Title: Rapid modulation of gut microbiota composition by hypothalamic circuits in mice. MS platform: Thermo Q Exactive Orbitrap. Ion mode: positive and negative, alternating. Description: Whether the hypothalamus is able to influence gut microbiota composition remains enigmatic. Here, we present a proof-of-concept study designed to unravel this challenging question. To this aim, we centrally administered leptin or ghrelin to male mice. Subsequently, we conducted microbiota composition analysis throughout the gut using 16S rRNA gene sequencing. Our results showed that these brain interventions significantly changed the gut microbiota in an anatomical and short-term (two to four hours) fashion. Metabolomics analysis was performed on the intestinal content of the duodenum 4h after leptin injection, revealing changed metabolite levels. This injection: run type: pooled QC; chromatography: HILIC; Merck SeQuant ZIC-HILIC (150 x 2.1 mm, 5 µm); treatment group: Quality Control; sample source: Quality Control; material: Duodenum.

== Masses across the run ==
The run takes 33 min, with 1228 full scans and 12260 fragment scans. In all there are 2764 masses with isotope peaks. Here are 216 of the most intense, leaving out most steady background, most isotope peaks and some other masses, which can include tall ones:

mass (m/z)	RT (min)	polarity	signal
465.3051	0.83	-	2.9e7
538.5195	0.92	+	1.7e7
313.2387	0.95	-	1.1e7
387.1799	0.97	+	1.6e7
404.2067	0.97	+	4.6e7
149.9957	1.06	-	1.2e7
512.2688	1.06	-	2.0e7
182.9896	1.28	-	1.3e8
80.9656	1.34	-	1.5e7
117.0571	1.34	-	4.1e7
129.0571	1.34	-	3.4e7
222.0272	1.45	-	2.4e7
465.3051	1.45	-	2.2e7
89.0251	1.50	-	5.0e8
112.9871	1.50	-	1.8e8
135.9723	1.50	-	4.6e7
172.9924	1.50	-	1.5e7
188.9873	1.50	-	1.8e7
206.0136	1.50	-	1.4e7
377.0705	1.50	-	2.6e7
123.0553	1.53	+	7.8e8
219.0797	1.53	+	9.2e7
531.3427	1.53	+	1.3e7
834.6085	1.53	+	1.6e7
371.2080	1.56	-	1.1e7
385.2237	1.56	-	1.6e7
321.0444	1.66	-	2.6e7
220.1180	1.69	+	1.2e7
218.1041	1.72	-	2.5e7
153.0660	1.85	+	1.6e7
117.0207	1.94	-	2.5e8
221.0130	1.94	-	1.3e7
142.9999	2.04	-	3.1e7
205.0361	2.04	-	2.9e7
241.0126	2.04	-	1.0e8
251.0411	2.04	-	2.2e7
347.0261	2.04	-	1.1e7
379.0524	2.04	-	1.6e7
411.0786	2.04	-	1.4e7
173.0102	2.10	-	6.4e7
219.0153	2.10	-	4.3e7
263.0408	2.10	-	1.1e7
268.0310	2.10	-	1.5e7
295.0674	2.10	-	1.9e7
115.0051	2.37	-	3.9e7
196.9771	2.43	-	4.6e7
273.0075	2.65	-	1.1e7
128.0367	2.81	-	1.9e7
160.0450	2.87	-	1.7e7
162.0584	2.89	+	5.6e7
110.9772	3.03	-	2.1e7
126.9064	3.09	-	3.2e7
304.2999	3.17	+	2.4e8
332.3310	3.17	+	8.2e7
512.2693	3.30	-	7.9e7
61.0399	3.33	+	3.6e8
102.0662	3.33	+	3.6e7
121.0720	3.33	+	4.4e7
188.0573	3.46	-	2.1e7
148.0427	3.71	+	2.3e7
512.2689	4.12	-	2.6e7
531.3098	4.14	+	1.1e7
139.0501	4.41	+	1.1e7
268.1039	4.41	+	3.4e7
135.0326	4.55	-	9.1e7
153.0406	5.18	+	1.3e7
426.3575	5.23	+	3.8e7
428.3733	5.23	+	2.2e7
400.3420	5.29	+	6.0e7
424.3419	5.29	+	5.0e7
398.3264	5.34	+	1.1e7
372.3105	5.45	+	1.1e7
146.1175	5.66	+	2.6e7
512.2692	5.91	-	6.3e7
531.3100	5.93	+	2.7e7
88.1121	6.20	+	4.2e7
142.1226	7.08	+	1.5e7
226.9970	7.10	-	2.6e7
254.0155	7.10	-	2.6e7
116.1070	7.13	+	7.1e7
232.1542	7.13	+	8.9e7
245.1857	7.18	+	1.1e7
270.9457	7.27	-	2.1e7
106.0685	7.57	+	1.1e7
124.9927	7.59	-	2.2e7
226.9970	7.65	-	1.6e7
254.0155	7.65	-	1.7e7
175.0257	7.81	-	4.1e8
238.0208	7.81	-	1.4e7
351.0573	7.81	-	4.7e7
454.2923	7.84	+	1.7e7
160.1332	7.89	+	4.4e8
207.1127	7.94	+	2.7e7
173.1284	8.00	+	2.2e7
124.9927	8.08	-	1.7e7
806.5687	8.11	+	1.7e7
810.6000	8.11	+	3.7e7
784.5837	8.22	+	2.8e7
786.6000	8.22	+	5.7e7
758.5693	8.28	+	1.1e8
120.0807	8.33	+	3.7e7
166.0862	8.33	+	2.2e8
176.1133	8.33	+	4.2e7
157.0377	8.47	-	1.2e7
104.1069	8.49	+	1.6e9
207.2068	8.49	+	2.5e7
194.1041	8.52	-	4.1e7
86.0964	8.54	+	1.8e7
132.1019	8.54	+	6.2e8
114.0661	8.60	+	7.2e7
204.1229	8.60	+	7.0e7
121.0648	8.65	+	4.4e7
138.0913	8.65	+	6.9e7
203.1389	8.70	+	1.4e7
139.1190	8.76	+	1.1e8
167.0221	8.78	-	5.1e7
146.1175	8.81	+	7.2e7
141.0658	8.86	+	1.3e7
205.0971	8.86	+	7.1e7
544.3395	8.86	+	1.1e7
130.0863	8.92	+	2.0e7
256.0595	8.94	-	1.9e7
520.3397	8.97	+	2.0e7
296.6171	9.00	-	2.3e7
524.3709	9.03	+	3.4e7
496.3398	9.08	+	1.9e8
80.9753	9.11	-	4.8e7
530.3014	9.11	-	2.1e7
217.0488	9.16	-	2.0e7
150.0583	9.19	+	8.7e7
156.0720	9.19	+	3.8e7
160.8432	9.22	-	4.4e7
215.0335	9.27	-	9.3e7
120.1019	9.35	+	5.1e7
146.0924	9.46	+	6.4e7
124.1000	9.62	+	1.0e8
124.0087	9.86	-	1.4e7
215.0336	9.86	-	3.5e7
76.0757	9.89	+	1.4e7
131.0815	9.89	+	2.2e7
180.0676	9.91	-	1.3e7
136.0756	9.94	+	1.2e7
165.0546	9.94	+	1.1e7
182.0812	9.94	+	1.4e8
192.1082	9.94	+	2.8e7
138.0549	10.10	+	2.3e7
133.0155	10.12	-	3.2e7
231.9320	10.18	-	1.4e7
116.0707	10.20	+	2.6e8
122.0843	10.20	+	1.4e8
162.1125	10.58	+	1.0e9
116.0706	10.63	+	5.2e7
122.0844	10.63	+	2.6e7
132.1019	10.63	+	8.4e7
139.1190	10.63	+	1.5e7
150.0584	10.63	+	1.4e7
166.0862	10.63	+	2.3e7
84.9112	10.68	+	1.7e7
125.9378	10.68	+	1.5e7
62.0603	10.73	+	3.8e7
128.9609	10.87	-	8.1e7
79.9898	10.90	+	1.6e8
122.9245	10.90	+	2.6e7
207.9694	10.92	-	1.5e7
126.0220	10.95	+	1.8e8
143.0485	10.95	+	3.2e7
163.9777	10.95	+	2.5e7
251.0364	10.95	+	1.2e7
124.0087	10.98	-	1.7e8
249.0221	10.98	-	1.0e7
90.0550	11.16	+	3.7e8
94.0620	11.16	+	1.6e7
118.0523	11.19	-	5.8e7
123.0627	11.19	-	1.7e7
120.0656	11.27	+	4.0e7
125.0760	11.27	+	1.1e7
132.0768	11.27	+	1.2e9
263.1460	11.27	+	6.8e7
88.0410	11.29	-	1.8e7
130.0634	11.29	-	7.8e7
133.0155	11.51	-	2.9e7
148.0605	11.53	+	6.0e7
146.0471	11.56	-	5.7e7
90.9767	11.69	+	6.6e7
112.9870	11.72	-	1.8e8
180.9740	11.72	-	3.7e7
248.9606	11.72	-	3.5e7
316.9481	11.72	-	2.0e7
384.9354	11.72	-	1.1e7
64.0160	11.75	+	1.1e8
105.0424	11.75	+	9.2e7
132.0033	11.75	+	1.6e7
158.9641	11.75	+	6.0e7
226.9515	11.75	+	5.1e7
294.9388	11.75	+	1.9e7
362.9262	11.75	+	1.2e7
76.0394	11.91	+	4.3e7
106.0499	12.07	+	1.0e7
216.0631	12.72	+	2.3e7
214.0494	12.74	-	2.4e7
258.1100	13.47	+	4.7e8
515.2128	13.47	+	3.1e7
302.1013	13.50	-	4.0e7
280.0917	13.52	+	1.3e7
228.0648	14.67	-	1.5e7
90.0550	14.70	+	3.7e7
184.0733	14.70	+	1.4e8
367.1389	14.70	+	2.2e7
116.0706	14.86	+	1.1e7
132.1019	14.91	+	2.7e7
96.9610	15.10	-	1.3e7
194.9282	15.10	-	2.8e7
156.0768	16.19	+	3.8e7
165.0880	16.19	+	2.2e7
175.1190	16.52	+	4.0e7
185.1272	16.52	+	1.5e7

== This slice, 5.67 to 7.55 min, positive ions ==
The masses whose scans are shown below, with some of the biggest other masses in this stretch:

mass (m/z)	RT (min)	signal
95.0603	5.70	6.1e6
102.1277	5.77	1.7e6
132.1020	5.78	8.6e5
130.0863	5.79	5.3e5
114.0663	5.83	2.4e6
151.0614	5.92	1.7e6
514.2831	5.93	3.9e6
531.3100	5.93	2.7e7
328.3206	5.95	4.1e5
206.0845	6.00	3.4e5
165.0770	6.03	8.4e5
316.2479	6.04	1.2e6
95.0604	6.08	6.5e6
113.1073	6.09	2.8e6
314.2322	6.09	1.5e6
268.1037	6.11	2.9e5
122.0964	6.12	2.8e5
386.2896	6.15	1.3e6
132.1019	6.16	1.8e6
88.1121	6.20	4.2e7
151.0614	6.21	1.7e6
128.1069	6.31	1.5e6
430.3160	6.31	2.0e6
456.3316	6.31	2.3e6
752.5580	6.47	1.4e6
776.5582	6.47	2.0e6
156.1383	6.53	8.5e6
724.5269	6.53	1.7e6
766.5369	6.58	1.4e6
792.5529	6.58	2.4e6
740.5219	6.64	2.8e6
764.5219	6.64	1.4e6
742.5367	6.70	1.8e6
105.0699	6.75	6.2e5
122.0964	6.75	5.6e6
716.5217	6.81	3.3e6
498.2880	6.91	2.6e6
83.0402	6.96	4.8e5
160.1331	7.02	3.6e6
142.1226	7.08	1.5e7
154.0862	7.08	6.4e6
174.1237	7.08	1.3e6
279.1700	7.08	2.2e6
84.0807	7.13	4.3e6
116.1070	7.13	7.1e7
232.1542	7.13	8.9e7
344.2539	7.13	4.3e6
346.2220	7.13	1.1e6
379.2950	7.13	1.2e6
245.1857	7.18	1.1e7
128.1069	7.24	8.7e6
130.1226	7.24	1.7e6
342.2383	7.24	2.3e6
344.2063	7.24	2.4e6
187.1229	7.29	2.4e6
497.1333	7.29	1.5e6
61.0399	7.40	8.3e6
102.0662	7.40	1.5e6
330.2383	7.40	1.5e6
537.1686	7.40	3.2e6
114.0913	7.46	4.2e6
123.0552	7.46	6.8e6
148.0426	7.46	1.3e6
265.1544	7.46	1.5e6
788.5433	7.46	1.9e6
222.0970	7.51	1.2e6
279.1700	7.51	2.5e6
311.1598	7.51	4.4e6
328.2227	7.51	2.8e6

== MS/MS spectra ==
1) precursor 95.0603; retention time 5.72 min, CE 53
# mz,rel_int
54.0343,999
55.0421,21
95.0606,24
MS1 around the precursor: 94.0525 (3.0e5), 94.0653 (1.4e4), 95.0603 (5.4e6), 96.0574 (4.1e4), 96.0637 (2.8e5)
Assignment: The ion is C5H7N2+. Possibly formed in the source.
Peak assignments:
54.0343 C3H4N+ (C2H3N lost)
95.0606 C5H7N2+ (precursor)

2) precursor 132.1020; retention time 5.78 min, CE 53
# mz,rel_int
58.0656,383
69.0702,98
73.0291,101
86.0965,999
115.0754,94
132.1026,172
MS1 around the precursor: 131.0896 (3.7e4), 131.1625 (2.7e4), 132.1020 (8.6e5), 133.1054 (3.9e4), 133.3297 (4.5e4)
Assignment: Ion C6H14NO2+, likely [M+H]+ of C6H13NO2; structure open.
Peak assignments:
58.0656 C3H8N+ (C3H6O2 lost)
69.0702 C5H9+ (CH5NO2 lost)
73.0291 C3H5O2+ (C3H9N lost)
86.0965 C5H12N+ (CH2O2 lost)
115.0754 C6H11O2+ (NH3 lost)
132.1026 C6H14NO2+ (precursor)
Chance of each structure for C6H13NO2 [M+H]+:
Isoleucine, CCC(C)C(N)C(=O)O, p=0.27
none of these, p=0.73

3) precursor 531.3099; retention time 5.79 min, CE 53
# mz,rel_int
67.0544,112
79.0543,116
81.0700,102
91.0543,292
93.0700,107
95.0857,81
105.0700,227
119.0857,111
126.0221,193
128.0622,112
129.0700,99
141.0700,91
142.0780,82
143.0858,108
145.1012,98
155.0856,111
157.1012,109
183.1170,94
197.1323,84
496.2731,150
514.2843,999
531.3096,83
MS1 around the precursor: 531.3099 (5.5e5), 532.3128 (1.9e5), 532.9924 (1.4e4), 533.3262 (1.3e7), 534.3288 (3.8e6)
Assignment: Best ion formula, uncertain: C26H47N2O7S+. This ion alone may not settle the call.
Peak assignments:
67.0544 C5H7+
79.0543 C6H7+
81.0700 C6H9+
91.0543 C7H7+
93.0700 C7H9+
95.0857 C7H11+
105.0700 C8H9+
119.0857 C9H11+
126.0221 C2H8NO3S+
128.0622 C10H8+•
129.0700 C10H9+
141.0700 C11H9+
143.0858 C11H11+
145.1012 C11H13+
155.0856 C12H11+
157.1012 C12H13+
183.1170 C14H15+
197.1323 C15H17+
496.2731 C26H42NO6S+ (H2O + NH3 lost)
514.2843 C26H44NO7S+ (NH3 lost)
531.3096 C26H47N2O7S+ (precursor)

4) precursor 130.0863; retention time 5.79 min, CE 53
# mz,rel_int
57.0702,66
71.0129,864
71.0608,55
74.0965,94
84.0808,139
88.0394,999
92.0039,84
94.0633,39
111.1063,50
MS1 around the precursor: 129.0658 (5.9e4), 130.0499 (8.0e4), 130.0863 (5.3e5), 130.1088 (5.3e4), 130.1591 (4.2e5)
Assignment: Ion C6H12NO2+, likely [M+H]+ of C6H11NO2; structure open.
Peak assignments:
57.0702 C4H9+ (C2H3NO2 lost)
71.0129 C3H3O2+ (C3H9N lost)
74.0965 C4H12N+ (C2O2 lost)
84.0808 C5H10N+ (CH2O2 lost)
88.0394 C3H6NO2+ (C3H6 lost)
Chance of each structure for C6H11NO2 [M+H]+:
CC(C)NC(=O)C=CO (in silico), p=0.09
3-propoxyprop-2-enamide, CCCOC=CC(N)=O, p=0.03
3-hydroxy-N-propylprop-2-enamide, CCCNC(=O)C=CO, p=0.03
none of these, p=0.85

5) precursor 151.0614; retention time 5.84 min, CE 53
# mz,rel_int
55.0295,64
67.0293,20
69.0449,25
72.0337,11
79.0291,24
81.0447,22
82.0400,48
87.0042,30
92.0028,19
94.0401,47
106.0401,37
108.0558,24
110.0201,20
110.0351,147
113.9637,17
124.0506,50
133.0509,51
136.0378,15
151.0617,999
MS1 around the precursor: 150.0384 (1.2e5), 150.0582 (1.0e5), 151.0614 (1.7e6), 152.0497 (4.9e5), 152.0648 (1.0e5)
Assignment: The ion is C6H7N4O+.
Peak assignments:
55.0295 C2H3N2+ (C4H4N2O lost)
67.0293 C3H3N2+ (C3H4N2O lost)
69.0449 C3H5N2+ (C3H2N2O lost)
79.0291 C4H3N2+ (C2H4N2O lost)
81.0447 C4H5N2+ (C2H2N2O lost)
82.0400 C3H4N3+ (C3H3NO lost)
94.0401 C4H4N3+ (C2H3NO lost)
106.0401 C5H4N3+ (CH3NO lost)
108.0558 C5H6N3+ (HNCO lost)
110.0351 C4H4N3O+ (C2H3N lost)
124.0506 C5H6N3O+ (HCN lost)
133.0509 C6H5N4+ (H2O lost)
136.0378 C5H4N4O+•
151.0617 C6H7N4O+ (precursor)

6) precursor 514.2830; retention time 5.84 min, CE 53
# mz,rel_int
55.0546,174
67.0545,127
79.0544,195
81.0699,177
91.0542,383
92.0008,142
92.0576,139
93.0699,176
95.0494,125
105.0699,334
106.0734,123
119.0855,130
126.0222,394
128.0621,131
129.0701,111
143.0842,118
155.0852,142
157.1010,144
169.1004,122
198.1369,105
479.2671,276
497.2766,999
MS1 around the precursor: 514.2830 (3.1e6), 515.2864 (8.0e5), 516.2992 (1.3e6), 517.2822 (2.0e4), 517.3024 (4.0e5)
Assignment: Comes out with scan 3, which has this ion among its fragments, so it may be a piece formed before the scan. Going by this scan only: Best ion formula, uncertain: C26H44NO7S+. A better scan would help confirm this.
Peak assignments:
55.0546 C4H7+
67.0545 C5H7+
79.0544 C6H7+
81.0699 C6H9+
91.0542 C7H7+
93.0699 C7H9+
95.0494 C6H7O+
105.0699 C8H9+
119.0855 C9H11+
126.0222 C2H8NO3S+
128.0621 C10H8+•
129.0701 C10H9+
155.0852 C12H11+
157.1010 C12H13+
169.1004 C13H13+

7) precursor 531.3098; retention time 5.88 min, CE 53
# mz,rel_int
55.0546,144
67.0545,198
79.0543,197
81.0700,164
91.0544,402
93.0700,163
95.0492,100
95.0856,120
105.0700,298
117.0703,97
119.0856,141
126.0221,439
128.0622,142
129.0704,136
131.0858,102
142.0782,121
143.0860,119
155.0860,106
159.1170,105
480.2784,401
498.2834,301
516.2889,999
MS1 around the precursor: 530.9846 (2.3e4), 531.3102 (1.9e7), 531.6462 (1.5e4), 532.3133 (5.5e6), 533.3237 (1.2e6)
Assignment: Best ion formula, uncertain: C26H47N2O7S+. This ion alone may not settle the call.
Peak assignments:
55.0546 C4H7+
67.0545 C5H7+
79.0543 C6H7+
81.0700 C6H9+
91.0544 C7H7+
93.0700 C7H9+
95.0492 C6H7O+
95.0856 C7H11+
105.0700 C8H9+
117.0703 C9H9+
119.0856 C9H11+
126.0221 C2H8NO3S+
128.0622 C10H8+•
129.0704 C10H9+
131.0858 C10H11+
142.0782 C11H10+•
143.0860 C11H11+
155.0860 C12H11+
159.1170 C12H15+

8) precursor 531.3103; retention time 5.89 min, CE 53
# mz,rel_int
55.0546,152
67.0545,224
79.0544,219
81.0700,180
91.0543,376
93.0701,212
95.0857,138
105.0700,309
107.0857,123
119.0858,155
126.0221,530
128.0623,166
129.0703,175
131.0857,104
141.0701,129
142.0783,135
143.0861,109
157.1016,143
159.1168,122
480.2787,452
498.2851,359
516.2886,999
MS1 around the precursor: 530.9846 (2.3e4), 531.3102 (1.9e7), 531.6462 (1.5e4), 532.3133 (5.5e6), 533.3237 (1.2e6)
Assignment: Best ion formula, uncertain: C26H47N2O7S+. This ion alone may not settle the call.
Peak assignments:
55.0546 C4H7+
67.0545 C5H7+
79.0544 C6H7+
81.0700 C6H9+
91.0543 C7H7+
93.0701 C7H9+
95.0857 C7H11+
105.0700 C8H9+
107.0857 C8H11+
119.0858 C9H11+
126.0221 C2H8NO3S+
128.0623 C10H8+•
129.0703 C10H9+
131.0857 C10H11+
141.0701 C11H9+
142.0783 C11H10+•
143.0861 C11H11+
157.1016 C12H13+
159.1168 C12H15+

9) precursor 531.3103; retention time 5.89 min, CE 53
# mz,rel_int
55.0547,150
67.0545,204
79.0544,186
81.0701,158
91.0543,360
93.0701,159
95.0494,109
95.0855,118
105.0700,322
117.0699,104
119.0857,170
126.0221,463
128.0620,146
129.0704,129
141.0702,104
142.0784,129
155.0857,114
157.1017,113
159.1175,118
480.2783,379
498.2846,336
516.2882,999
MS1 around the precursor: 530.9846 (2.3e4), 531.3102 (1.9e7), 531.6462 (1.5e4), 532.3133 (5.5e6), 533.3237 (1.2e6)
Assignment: Best ion formula, uncertain: C26H47N2O7S+. This ion alone may not settle the call.
Peak assignments:
55.0547 C4H7+
67.0545 C5H7+
79.0544 C6H7+
81.0701 C6H9+
91.0543 C7H7+
93.0701 C7H9+
95.0494 C6H7O+
95.0855 C7H11+
105.0700 C8H9+
117.0699 C9H9+
119.0857 C9H11+
126.0221 C2H8NO3S+
128.0620 C10H8+•
129.0704 C10H9+
141.0702 C11H9+
142.0784 C11H10+•
155.0857 C12H11+
157.1017 C12H13+
159.1175 C12H15+
516.2882 C25H44N2O7S+•

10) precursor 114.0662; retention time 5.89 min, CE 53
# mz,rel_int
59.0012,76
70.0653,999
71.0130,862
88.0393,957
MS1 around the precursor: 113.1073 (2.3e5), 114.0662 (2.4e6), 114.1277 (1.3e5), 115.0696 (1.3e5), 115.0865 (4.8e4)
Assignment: The ion is C4H8N3O+. A better scan would help confirm this. Some main peaks are unassigned, so the spectrum may be mixed.

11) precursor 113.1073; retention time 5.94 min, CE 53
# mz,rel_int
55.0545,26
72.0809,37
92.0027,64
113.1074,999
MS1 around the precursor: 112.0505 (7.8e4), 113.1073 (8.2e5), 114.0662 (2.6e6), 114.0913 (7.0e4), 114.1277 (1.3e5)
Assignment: The ion is C6H13N2+.
Peak assignments:
55.0545 C4H7+ (C2H6N2 lost)
72.0809 C4H10N+ (C2H3N lost)
113.1074 C6H13N2+ (precursor)

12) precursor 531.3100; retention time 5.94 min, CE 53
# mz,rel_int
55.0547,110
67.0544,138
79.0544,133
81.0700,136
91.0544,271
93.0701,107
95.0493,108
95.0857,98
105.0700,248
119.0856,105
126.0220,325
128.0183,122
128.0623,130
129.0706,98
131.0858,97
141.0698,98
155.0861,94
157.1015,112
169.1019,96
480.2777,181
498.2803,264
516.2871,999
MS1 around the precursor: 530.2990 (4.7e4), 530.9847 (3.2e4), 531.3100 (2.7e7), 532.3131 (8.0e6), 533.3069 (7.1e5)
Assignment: Best ion formula, uncertain: C26H47N2O7S+. This ion alone may not settle the call.
Peak assignments:
55.0547 C4H7+
67.0544 C5H7+
79.0544 C6H7+
81.0700 C6H9+
91.0544 C7H7+
93.0701 C7H9+
95.0493 C6H7O+
95.0857 C7H11+
105.0700 C8H9+
119.0856 C9H11+
126.0220 C2H8NO3S+
128.0183 CH6NO6+
128.0623 C10H8+•
129.0706 C10H9+
131.0858 C10H11+
141.0698 C11H9+
155.0861 C12H11+
157.1015 C12H13+
169.1019 C13H13+
516.2871 C25H44N2O7S+•

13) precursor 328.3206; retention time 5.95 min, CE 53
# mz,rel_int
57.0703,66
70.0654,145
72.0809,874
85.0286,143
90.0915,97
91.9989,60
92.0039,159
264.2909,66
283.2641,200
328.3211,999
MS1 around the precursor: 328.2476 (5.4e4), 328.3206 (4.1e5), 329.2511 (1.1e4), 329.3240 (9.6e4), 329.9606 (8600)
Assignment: Ion C20H42NO2+, likely [M+H]+ of C20H41NO2; structure open.
Peak assignments:
57.0703 C4H9+
70.0654 C4H8N+
72.0809 C4H10N+
85.0286 C4H5O2+
90.0915 C4H12NO+
283.2641 C18H35O2+ (C2H7N lost)
328.3211 C20H42NO2+ (precursor)
Chance of each structure for C20H41NO2 [M+H]+:
2-(dimethylamino)ethyl hexadecanoate, CCCCCCCCCCCCCCCC(=O)OCCN(C)C, p=0.16
1-(dimethylamino)ethyl hexadecanoate, CCCCCCCCCCCCCCCC(=O)OC(C)N(C)C, p=0.09
none of these, p=0.75

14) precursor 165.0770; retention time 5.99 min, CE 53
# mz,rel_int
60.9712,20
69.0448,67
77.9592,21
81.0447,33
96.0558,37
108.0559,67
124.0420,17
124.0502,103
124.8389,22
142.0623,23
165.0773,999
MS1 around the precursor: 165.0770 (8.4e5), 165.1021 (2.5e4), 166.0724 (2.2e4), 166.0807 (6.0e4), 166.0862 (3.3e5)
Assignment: The ion is C7H9N4O+.
Peak assignments:
69.0448 C3H5N2+ (C4H4N2O lost)
81.0447 C4H5N2+ (C3H4N2O lost)
96.0558 C4H6N3+ (C3H3NO lost)
108.0559 C5H6N3+ (C2H3NO lost)
124.0502 C5H6N3O+ (C2H3N lost)
165.0773 C7H9N4O+ (precursor)

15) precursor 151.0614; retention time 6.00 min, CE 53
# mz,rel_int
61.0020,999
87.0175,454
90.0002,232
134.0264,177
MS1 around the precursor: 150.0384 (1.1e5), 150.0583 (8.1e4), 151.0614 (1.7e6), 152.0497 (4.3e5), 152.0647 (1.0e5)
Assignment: The ion is C6H7N4O+. A better scan would help confirm this. Some main peaks are unassigned, so the spectrum may be mixed.

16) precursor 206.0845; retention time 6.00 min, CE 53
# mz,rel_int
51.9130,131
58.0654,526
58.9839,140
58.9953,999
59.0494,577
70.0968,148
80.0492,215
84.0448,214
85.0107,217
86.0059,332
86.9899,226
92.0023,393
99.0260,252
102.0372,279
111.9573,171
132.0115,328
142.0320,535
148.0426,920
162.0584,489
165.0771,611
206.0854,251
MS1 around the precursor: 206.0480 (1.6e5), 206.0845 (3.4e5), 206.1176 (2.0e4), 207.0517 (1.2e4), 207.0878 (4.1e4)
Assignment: Ion C8H16NO3S+, likely [M+H]+ of C8H15NO3S; structure open.
Peak assignments:
58.0654 C3H8N+
58.9953 C2H3S+
59.0494 C3H7O+
80.0492 C5H6N+
84.0448 C4H6NO+
85.0107 C4H5S+
86.0059 C3H4NS+
86.9899 C3H3OS+
99.0260 C5H7S+
102.0372 C4H8NS+
132.0115 C4H6NO2S+ (C4H10O lost)
142.0320 C6H8NOS+
148.0426 C5H10NO2S+ (C3H6O lost)
162.0584 C6H12NO2S+ (C2H4O lost)
206.0854 C8H16NO3S+ (precursor)
Chance of each structure for C8H15NO3S [M+H]+:
CC(=O)CC(C)NC(CS)C(=O)O, p=0.22
CC(O)C(C)C1NC(C(=O)O)CS1 (in silico), p=0.06
none of these, p=0.72

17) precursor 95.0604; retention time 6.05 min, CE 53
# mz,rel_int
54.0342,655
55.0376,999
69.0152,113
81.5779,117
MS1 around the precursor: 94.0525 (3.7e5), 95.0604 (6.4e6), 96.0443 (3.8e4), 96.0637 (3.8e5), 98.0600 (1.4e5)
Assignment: Best ion formula, uncertain: C5H7N2+. Some main peaks are unassigned, so the spectrum may be mixed.

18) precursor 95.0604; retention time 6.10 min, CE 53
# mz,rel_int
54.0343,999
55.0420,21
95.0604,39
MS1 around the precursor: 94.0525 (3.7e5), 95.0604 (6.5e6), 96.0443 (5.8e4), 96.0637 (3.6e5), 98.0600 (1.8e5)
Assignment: The ion is C5H7N2+.
Peak assignments:
54.0343 C3H4N+ (C2H3N lost)
95.0604 C5H7N2+ (precursor)

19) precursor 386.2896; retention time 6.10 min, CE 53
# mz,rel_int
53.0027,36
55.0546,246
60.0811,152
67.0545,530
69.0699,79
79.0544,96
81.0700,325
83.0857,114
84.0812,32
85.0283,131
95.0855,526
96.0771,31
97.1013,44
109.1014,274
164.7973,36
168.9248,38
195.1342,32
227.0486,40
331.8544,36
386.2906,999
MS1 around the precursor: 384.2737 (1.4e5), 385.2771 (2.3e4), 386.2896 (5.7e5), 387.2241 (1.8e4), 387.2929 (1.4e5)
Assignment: The ion is C21H40NO5+. A better scan would help confirm this.
Peak assignments:
53.0027 C3HO+
55.0546 C4H7+
60.0811 C3H10N+
67.0545 C5H7+
69.0699 C5H9+
79.0544 C6H7+
81.0700 C6H9+
83.0857 C6H11+
84.0812 C5H10N+
85.0283 C4H5O2+
95.0855 C7H11+
97.1013 C7H13+
109.1014 C8H13+
386.2906 C21H40NO5+ (precursor)

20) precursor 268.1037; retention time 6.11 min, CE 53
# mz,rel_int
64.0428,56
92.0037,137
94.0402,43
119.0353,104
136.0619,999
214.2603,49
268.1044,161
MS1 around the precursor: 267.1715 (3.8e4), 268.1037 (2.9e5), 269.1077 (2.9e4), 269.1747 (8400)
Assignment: Tentatively Adenosine, Nc1ncnc2c1ncn2C1OC(CO)C(O)C1O or a related isomer (C10H13N5O4, [M+H]+).
Peak assignments:
94.0402 C4H4N3+
119.0353 C5H3N4+
136.0619 C5H6N5+
268.1044 C10H14N5O4+ (precursor)
Chance of each structure for C10H13N5O4 [M+H]+:
Adenosine, Nc1ncnc2c1ncn2C1OC(CO)C(O)C1O, p=0.33
2-(hydroxymethyl)-5-(2-imino-1H-purin-9-yl)oxolane-3,4-diol, N=c1nc2c(c[nH]1)ncn2C1OC(CO)C(O)C1O, p=0.04
none of these, p=0.63

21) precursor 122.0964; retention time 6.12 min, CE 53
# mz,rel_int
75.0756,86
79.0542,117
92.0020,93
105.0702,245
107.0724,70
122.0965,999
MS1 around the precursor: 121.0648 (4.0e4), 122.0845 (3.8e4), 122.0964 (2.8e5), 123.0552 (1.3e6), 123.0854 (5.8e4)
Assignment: The ion is C8H12N+.
Peak assignments:
79.0542 C6H7+ (C2H5N lost)
105.0702 C8H9+ (NH3 lost)
122.0965 C8H12N+ (precursor)

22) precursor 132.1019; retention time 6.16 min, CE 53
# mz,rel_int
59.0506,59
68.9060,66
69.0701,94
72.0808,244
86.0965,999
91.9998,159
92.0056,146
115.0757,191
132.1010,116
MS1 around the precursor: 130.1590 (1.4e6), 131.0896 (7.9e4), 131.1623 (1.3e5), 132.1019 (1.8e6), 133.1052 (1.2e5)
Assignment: Ion C6H14NO2+, likely [M+H]+ of C6H13NO2; structure open.
Peak assignments:
69.0701 C5H9+ (CH5NO2 lost)
72.0808 C4H10N+ (C2H4O2 lost)
86.0965 C5H12N+ (CH2O2 lost)
115.0757 C6H11O2+ (NH3 lost)
132.1010 C6H14NO2+ (precursor)
Chance of each structure for C6H13NO2 [M+H]+:
Leucine, CC(C)CC(N)C(=O)O, p=0.11
Isoleucine, CCC(C)C(N)C(=O)O, p=0.07
none of these, p=0.82

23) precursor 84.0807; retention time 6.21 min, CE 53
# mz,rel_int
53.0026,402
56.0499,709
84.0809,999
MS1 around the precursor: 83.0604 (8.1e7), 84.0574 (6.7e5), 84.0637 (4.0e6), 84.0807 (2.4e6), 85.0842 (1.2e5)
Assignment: The ion is C5H10N+. Possibly formed in the source.
Peak assignments:
56.0499 C3H6N+ (C2H4 lost)
84.0809 C5H10N+ (precursor)

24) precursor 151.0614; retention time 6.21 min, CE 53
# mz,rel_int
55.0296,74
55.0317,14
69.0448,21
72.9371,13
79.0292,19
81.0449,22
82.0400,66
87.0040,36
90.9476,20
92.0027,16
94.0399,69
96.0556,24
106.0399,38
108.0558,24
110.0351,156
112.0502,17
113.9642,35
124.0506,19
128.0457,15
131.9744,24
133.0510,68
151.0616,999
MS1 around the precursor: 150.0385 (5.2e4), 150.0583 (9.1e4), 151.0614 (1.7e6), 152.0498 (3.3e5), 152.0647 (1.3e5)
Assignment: The ion is C6H7N4O+. Likely class: Imidazopyrimidines.
Peak assignments:
55.0296 C2H3N2+ (C4H4N2O lost)
69.0448 C3H5N2+ (C3H2N2O lost)
79.0292 C4H3N2+ (C2H4N2O lost)
81.0449 C4H5N2+ (C2H2N2O lost)
82.0400 C3H4N3+ (C3H3NO lost)
94.0399 C4H4N3+ (C2H3NO lost)
96.0556 C4H6N3+ (C2HNO lost)
106.0399 C5H4N3+ (CH3NO lost)
108.0558 C5H6N3+ (HNCO lost)
110.0351 C4H4N3O+ (C2H3N lost)
112.0502 C4H6N3O+ (C2HN lost)
124.0506 C5H6N3O+ (HCN lost)
133.0510 C6H5N4+ (H2O lost)
151.0616 C6H7N4O+ (precursor)

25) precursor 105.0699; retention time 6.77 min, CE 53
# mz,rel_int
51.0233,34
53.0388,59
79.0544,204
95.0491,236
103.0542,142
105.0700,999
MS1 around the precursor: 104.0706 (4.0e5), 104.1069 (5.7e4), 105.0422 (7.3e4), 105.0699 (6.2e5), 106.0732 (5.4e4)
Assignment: The ion is C8H9+.

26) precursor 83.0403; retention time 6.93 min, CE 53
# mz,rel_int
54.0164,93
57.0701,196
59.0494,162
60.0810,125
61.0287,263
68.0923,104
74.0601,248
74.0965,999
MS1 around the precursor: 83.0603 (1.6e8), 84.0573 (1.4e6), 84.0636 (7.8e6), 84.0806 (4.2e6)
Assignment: Unknown. The spectrum may be mixed.

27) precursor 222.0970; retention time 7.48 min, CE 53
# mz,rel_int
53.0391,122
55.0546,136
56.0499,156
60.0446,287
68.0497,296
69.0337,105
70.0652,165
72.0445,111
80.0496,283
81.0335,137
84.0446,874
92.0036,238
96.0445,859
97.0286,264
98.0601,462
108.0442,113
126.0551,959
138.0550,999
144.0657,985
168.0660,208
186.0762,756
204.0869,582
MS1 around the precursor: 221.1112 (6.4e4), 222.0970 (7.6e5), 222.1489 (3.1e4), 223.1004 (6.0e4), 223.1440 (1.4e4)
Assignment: Likely N-acetylglucosamine, CC(=O)NC1C(O)OC(CO)C(O)C1O or a close isomer (C8H15NO6, [M+H]+).
Peak assignments:
53.0391 C4H5+
55.0546 C4H7+
56.0499 C3H6N+
60.0446 C2H6NO+
68.0497 C4H6N+
69.0337 C4H5O+
70.0652 C4H8N+
72.0445 C3H6NO+
80.0496 C5H6N+
81.0335 C5H5O+
84.0446 C4H6NO+
96.0445 C5H6NO+
97.0286 C5H5O2+
98.0601 C5H8NO+
108.0442 C6H6NO+
126.0551 C6H8NO2+
138.0550 C7H8NO2+
144.0657 C6H10NO3+ (C2H6O3 lost)
168.0660 C8H10NO3+ (3 H2O lost)
186.0762 C8H12NO4+ (2 H2O lost)
204.0869 C8H14NO5+ (H2O lost)

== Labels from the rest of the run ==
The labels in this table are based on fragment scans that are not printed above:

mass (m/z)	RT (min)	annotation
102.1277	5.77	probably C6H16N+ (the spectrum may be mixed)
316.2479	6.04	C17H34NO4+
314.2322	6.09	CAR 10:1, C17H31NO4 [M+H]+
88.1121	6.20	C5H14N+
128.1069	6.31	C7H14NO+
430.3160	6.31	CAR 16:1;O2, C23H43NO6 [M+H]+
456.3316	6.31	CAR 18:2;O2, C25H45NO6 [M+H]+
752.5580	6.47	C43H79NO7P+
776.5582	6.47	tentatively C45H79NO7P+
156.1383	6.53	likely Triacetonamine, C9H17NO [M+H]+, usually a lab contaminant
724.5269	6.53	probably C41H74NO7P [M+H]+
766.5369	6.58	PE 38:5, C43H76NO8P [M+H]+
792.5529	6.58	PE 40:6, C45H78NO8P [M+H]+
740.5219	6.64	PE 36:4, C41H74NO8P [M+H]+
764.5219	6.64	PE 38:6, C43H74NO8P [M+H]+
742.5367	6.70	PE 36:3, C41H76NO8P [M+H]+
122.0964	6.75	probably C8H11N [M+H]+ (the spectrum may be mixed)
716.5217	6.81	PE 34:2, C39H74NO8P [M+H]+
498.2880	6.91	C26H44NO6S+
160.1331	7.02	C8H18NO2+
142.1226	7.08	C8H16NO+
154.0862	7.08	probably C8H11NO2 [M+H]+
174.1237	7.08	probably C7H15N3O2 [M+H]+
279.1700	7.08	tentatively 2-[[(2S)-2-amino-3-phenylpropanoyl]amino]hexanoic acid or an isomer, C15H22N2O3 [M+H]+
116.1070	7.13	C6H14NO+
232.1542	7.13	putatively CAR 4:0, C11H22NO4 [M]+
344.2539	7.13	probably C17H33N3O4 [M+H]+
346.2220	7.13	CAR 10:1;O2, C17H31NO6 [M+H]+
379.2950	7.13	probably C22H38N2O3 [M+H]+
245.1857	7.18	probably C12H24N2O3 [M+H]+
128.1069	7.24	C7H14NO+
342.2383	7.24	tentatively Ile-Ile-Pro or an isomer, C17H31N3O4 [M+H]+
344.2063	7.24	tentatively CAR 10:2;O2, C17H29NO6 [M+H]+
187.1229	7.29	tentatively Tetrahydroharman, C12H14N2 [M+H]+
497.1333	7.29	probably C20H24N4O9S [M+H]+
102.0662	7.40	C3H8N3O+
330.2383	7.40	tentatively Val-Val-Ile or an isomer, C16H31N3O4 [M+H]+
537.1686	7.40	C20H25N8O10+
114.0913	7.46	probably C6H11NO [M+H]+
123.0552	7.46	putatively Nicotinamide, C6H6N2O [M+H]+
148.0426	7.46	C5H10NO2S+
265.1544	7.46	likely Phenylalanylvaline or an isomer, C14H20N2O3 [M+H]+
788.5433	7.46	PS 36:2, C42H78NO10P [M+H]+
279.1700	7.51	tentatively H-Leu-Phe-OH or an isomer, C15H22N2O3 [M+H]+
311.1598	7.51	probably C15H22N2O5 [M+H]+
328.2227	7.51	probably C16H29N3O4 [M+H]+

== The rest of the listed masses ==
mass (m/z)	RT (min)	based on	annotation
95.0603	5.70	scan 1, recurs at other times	C5H7N2+ (perhaps background, or a peak's tail)
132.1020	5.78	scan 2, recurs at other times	probably C6H13NO2 [M+H]+ (perhaps background, or a peak's tail)
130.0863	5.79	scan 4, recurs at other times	probably C6H11NO2 [M+H]+ (perhaps background, or a peak's tail)
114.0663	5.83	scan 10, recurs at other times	probably C4H8N3O+ (the spectrum may be mixed) (perhaps background, or a peak's tail)
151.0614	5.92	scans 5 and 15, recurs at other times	C6H7N4O+ (perhaps background, or a peak's tail)
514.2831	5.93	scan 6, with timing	C26H44NO7S+, probably an in-source fragment of the molecule that gives 531.3100 (tentatively C26H47N2O7S+)
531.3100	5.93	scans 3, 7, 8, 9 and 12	tentatively C26H47N2O7S+
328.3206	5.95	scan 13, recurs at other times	probably C20H41NO2 [M+H]+ (perhaps background, or a peak's tail)
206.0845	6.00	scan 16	probably C8H15NO3S [M+H]+
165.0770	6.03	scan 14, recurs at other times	C7H9N4O+ (perhaps background, or a peak's tail)
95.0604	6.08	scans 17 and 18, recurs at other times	tentatively C5H7N2+ (the spectrum may be mixed) (perhaps background, or a peak's tail)
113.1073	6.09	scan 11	C6H13N2+
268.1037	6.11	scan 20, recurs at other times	tentatively Adenosine or an isomer, C10H13N5O4 [M+H]+ (perhaps background, or a peak's tail)
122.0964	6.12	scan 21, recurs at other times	C8H12N+ (perhaps background, or a peak's tail)
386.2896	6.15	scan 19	probably C21H40NO5+
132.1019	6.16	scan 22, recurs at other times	probably C6H13NO2 [M+H]+ (perhaps background, or a peak's tail)
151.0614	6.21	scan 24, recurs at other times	C6H7N4O+ (perhaps background, or a peak's tail)
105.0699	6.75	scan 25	probably C8H9+
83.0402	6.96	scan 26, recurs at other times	unknown (perhaps background, or a peak's tail)
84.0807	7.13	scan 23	C5H10N+
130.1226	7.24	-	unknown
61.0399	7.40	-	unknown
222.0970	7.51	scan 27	likely N-acetylglucosamine or an isomer, C8H15NO6 [M+H]+